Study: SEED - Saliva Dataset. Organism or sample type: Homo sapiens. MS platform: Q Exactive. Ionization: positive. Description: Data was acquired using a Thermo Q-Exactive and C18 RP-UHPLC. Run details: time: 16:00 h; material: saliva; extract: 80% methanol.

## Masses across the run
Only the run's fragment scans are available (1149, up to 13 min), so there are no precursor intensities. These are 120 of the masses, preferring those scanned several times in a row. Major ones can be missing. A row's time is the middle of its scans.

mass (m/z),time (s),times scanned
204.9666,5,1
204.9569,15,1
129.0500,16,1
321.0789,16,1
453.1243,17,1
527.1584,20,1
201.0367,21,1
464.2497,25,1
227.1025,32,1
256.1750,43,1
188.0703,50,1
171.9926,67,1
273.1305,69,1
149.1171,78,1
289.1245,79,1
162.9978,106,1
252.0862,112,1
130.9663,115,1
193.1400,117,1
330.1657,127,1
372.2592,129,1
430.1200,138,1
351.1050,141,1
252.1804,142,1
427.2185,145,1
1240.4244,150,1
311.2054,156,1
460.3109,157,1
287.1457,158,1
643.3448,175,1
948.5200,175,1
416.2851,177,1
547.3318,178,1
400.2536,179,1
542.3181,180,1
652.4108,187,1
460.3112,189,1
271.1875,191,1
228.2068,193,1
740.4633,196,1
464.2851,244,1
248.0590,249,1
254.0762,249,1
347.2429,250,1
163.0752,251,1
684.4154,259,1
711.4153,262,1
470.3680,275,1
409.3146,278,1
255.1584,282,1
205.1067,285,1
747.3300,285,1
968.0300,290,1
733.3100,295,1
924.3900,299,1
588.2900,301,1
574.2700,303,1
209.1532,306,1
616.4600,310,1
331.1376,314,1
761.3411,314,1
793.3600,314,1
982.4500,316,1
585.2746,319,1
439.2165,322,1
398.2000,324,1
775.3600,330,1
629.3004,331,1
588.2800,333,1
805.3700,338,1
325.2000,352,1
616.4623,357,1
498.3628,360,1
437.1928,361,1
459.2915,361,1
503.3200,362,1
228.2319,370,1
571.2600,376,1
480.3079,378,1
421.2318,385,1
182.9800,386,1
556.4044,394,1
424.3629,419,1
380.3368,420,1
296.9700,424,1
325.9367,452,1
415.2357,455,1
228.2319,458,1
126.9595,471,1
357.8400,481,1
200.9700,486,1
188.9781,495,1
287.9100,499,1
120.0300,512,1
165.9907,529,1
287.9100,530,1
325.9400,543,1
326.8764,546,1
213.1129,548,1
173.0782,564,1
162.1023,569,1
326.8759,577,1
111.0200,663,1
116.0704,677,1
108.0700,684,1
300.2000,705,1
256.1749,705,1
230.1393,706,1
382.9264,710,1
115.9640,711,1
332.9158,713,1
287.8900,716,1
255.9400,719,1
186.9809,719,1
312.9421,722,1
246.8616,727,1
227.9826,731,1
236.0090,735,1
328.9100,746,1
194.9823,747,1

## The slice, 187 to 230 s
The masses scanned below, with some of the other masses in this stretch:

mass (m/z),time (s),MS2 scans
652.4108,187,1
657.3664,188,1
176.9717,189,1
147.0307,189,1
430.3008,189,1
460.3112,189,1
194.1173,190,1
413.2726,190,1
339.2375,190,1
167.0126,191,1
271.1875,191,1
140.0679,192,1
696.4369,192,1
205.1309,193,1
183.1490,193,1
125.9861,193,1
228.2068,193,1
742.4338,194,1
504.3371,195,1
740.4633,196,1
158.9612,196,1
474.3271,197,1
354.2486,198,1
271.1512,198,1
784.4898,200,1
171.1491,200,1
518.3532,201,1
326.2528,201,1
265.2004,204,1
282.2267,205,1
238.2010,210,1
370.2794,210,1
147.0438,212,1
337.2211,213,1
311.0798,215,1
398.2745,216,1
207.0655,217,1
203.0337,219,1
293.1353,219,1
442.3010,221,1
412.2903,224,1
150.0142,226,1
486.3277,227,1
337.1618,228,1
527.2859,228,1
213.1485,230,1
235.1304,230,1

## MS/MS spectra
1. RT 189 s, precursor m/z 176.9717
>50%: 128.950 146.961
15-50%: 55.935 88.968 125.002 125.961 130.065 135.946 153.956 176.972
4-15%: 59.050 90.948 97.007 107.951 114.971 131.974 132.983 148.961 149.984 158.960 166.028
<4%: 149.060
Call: Reads as inorganic or metal-containing ion.

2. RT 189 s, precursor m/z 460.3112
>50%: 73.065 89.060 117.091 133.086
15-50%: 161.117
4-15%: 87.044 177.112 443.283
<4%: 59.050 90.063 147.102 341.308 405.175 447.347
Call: [M+NH4]+ of C20H42O10, probably PEG-10EO, CCOCCOCCOCCOCCOCCOCCOCCOCCOCCO. Class: Organooxygen compounds.
Chance of each structure for C20H42O10 [M+NH4]+: PEG-10EO, CCOCCOCCOCCOCCOCCOCCOCCOCCOCCO (0.74) | not listed (0.26)

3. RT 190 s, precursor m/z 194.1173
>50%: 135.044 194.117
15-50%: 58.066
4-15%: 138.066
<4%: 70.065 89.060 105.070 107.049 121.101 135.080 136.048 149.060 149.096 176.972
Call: Peaks explained: 135.044 C8H7O2+, 58.066 C3H8N+. [M]+ of C11H16NO2; best candidate, uncertain: (4-carboxyphenyl)methyl-trimethylazanium, C[N+](C)(C)Cc1ccc(C(=O)O)cc1.
Chance of each structure for C11H16NO2 [M]+: (4-carboxyphenyl)methyl-trimethylazanium, C[N+](C)(C)Cc1ccc(C(=O)O)cc1 (0.57) | (3-carboxyphenyl)methyl-trimethylazanium, C[N+](C)(C)Cc1cccc(C(=O)O)c1 (0.06) | not listed (0.37)

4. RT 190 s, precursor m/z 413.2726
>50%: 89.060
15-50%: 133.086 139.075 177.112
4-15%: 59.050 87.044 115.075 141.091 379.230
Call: Tentative composition C19H41O9+. Another ion of the same compound would help confirm this.

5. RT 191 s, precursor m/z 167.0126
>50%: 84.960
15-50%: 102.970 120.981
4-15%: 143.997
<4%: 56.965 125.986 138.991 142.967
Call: Reads as inorganic or metal-containing ion.

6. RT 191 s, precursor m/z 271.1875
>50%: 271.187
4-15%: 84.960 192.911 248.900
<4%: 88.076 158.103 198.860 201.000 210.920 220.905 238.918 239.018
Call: Reads as inorganic or metal-containing ion.

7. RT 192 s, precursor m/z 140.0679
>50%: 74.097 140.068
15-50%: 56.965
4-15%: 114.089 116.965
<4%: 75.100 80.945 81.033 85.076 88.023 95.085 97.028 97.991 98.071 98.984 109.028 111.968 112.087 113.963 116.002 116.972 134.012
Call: Composition C5H11NNaO2+; not identified further. Another ion of the same compound would help confirm this. Some main peaks are unassigned, so the spectrum may be mixed.

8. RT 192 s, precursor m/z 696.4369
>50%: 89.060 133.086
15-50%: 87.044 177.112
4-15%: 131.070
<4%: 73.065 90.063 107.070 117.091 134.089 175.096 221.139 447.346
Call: [M+NH4]+ of C30H62O16, probably HO-PEG15-OH, OCCOCCOCCOCCOCCOCCOCCOCCOCCOCCOCCOCCOCCOCCOCCO. Class: Organooxygen compounds.
Chance of each structure for C30H62O16 [M+NH4]+: HO-PEG15-OH, OCCOCCOCCOCCOCCOCCOCCOCCOCCOCCOCCOCCOCCOCCOCCO (0.89) | not listed (0.11)

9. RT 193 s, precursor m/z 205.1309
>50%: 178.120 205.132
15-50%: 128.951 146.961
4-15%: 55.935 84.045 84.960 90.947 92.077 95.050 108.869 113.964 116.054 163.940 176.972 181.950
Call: Tentative composition C10H18N2NaO+.

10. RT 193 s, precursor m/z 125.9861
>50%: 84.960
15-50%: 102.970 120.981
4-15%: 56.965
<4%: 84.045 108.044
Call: Reads as calcium adduct ion (CaC3H4NO2+).

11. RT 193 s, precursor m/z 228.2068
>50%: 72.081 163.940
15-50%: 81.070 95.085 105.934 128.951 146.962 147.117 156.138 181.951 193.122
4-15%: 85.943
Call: Tentative composition C12H26N3O+. This scan alone may not settle the call.

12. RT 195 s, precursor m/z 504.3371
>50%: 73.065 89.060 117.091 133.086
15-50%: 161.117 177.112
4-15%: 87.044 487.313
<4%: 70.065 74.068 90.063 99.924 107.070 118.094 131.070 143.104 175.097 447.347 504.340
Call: [M+NH4]+ of C22H46O11; best candidate, uncertain: CCOCCOCCOCCOCCOCCOCCOCCOCCOCCOCCO. Class: Organooxygen compounds.
Chance of each structure for C22H46O11 [M+NH4]+: CCOCCOCCOCCOCCOCCOCCOCCOCCOCCOCCO (0.62) | not listed (0.38)

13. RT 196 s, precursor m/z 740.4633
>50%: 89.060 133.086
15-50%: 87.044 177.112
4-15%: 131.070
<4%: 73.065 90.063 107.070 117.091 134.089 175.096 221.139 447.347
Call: Assigned ions: 133.086 C6H13O3+, 89.060 C4H9O2+, 87.044 C4H7O2+. [M+NH4]+ of C32H66O17, probably HO-PEG16-OH, OCCOCCOCCOCCOCCOCCOCCOCCOCCOCCOCCOCCOCCOCCOCCOCCO. Class: Organooxygen compounds.
Chance of each structure for C32H66O17 [M+NH4]+: HO-PEG16-OH, OCCOCCOCCOCCOCCOCCOCCOCCOCCOCCOCCOCCOCCOCCOCCOCCO (0.84) | not listed (0.16)

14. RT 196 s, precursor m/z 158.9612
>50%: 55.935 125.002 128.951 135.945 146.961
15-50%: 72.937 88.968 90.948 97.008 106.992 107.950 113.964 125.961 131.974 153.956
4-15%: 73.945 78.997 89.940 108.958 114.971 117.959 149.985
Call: Reads as inorganic or metal-containing ion.

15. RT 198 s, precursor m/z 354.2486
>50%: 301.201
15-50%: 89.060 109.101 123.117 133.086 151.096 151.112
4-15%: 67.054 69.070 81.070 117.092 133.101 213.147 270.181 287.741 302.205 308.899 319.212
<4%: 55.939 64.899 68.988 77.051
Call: C16H36NO7+; most likely C16H32O7 as [M+NH4]+. No structure assigned. This scan alone may not settle the call.

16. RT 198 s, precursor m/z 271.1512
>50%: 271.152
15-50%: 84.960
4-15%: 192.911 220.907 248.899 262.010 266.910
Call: Reads as inorganic or metal-containing ion.

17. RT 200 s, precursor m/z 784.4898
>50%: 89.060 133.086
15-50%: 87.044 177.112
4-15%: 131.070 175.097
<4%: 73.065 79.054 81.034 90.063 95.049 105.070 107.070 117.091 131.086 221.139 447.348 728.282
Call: [M+NH4]+ of C34H70O18, probably HO-PEG17-OH, OCCOCCOCCOCCOCCOCCOCCOCCOCCOCCOCCOCCOCCOCCOCCOCCOCCO. Class: Organooxygen compounds.
Chance of each structure for C34H70O18 [M+NH4]+: HO-PEG17-OH, OCCOCCOCCOCCOCCOCCOCCOCCOCCOCCOCCOCCOCCOCCOCCOCCOCCO (0.87) | not listed (0.13)

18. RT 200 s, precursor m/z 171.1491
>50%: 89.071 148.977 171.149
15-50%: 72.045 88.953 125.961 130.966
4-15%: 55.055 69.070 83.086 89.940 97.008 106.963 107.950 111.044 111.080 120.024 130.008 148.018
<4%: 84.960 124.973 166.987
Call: Tentative composition C9H19N2O+. Some main peaks are unassigned, so the spectrum may be mixed.

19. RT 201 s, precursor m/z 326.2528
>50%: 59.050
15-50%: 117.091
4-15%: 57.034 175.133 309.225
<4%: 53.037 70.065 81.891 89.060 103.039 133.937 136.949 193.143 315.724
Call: Fragment formulas: 175.133 C9H19O3+, 117.091 C6H13O2+, 59.050 C3H7O+, 57.034 C3H5O+. [M+NH4]+ of C15H32O6, probably PPG (5), CC(O)COC(C)COC(C)COC(C)COC(C)CO. Class: Organooxygen compounds.
Chance of each structure for C15H32O6 [M+NH4]+: PPG (5), CC(O)COC(C)COC(C)COC(C)COC(C)CO (0.71) | OCCCOCCCOCCCOCCCOCCCO (0.09) | CC(O)COCC(C)OC(C)COCC(C)OC(C)CO (0.03) | not listed (0.17)

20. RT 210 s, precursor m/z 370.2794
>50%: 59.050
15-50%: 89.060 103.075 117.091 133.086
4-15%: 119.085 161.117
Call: Tentative composition C17H40NO7+.

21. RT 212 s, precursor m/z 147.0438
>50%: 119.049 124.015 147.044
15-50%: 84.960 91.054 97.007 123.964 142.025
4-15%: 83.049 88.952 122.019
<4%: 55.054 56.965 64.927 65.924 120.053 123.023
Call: Composition C9H7O2+; not identified further.

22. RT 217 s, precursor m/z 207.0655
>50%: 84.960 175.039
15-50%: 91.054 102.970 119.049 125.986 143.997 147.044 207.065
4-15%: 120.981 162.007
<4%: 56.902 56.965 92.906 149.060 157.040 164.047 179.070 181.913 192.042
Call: [M+H-H2O]+ of C11H12O5; best candidate, uncertain: Sinapic acid, COc1cc(C=CC(=O)O)cc(OC)c1O. Some main peaks are unassigned, so the spectrum may be mixed.

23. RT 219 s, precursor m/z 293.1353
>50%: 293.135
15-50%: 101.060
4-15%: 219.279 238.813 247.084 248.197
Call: Composition C14H22NaO5+; not identified further. Another ion of the same compound would help confirm this.

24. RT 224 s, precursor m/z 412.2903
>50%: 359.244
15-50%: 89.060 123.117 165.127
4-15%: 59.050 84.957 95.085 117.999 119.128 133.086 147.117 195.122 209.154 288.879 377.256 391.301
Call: Candidate ion formulas, none certain: C19H42NO8+, score 0.81. If right, neutral C19H38O8, [M+NH4]+. By mass alone: 165.127 C11H17O+, 133.086 C6H13O3+, 123.117 C9H15+, 95.085 C7H11+, 89.060 C4H9O2+. Commonly read as 89.060 (polyethylene glycol unit), though other structures fit.

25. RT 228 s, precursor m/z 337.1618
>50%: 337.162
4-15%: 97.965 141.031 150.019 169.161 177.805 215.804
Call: Tentative composition C16H26NaO6+. This scan alone may not settle the call.

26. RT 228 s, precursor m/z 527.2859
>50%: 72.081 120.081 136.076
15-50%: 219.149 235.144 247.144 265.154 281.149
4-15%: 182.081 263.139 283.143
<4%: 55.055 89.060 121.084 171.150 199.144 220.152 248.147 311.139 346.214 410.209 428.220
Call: [M+H]+ of C28H38N4O6; a weak lead is Val-Phe-Val-Tyr, CC(C)C(N)C(=O)NC(Cc1ccccc1)C(=O)NC(C(=O)NC(Cc1ccc(O)cc1)C(=O)O)C(C)C or something close to it.

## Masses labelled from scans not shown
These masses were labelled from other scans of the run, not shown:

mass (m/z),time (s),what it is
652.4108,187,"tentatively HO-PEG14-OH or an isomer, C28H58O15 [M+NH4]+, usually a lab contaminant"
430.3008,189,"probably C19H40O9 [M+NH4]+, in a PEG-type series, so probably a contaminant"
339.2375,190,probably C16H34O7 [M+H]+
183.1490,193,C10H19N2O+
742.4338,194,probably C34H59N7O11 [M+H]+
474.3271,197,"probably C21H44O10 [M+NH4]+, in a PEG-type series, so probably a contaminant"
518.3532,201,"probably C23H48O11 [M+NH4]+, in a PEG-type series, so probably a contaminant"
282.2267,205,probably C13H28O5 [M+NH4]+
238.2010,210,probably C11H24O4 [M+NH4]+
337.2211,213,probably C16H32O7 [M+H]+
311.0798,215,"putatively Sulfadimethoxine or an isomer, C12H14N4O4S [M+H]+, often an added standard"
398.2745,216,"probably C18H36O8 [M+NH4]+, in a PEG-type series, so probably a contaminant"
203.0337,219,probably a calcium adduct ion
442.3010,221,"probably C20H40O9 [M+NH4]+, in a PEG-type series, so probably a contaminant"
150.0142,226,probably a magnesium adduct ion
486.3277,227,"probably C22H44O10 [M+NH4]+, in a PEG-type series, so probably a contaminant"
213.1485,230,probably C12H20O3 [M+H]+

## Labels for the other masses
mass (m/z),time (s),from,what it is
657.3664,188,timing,"probably [M+Na]+ of the molecule that gives 652.4108 (tentatively HO-PEG14-OH or an isomer), usually a lab contaminant"
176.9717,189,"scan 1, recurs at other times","probably an inorganic or metal-containing ion (perhaps background, or a peak's tail)"
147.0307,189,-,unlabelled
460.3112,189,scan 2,"likely PEG-10EO, C20H42O10 [M+NH4]+, usually a lab contaminant"
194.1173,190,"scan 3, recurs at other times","tentatively (4-carboxyphenyl)methyl-trimethylazanium, C11H16NO2 [M]+, usually a lab contaminant (perhaps background, or a peak's tail)"
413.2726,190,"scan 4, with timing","probably [M+H]+ of the molecule that gives 430.3008 (C19H40O9), in a PEG-type series, so probably a contaminant"
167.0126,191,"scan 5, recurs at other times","probably an inorganic or metal-containing ion (perhaps background, or a peak's tail)"
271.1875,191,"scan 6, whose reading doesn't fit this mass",unlabelled
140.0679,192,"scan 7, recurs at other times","probably C5H11NNaO2+ (the spectrum may be mixed) (perhaps background, or a peak's tail)"
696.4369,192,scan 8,"likely HO-PEG15-OH, C30H62O16 [M+NH4]+, usually a lab contaminant"
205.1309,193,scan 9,tentatively C10H18N2NaO+
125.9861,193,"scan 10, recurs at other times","probably a calcium adduct ion (perhaps background, or a peak's tail)"
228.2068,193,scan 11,tentatively C12H26N3O+
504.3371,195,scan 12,"tentatively CCOCCOCCOCCOCCOCCOCCOCCOCCOCCOCCO, C22H46O11 [M+NH4]+, usually a lab contaminant"
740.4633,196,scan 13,"likely HO-PEG16-OH, C32H66O17 [M+NH4]+, usually a lab contaminant"
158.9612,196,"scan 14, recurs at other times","probably an inorganic or metal-containing ion (perhaps background, or a peak's tail)"
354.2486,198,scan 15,"probably C16H32O7 [M+NH4]+, in a PEG-type series, so probably a contaminant"
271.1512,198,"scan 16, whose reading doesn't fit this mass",unlabelled
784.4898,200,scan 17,"likely HO-PEG17-OH, C34H70O18 [M+NH4]+, usually a lab contaminant"
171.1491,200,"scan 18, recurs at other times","tentatively C9H19N2O+ (the spectrum may be mixed) (perhaps background, or a peak's tail)"
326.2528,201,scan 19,"likely PPG (5), C15H32O6 [M+NH4]+, usually a lab contaminant"
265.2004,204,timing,probably [M+H]+ of the molecule that gives 282.2267 (C13H28O5)
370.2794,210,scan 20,tentatively C17H40NO7+
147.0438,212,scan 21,probably C9H7O2+
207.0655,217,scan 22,"tentatively Sinapic acid, C11H12O5 [M+H-H2O]+ (the spectrum may be mixed)"
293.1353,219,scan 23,probably C14H22NaO5+
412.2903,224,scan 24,unlabelled
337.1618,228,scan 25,tentatively C16H26NaO6+
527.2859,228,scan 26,"tentatively Val-Phe-Val-Tyr or an isomer, C28H38N4O6 [M+H]+"
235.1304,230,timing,probably [M+Na]+ of the molecule that gives 213.1485 (C12H20O3)

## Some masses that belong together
- At 187 s, 2 masses probably come from one molecule, tentatively HO-PEG14-OH or an isomer (C28H58O15), usually a lab contaminant: 652.4108 [M+NH4]+ and 657.3664 [M+Na]+.
- At 189 s, 2 masses probably come from one molecule, C19H40O9, in a PEG-type series, so probably a contaminant: 430.3008 [M+NH4]+ and 413.2726 [M+H]+.
- At 205 s, 2 masses probably come from one molecule, C13H28O5: 282.2267 [M+NH4]+ and 265.2004 [M+H]+.
- At 230 s, 2 masses probably come from one molecule, C12H20O3: 213.1485 [M+H]+ and 235.1304 [M+Na]+.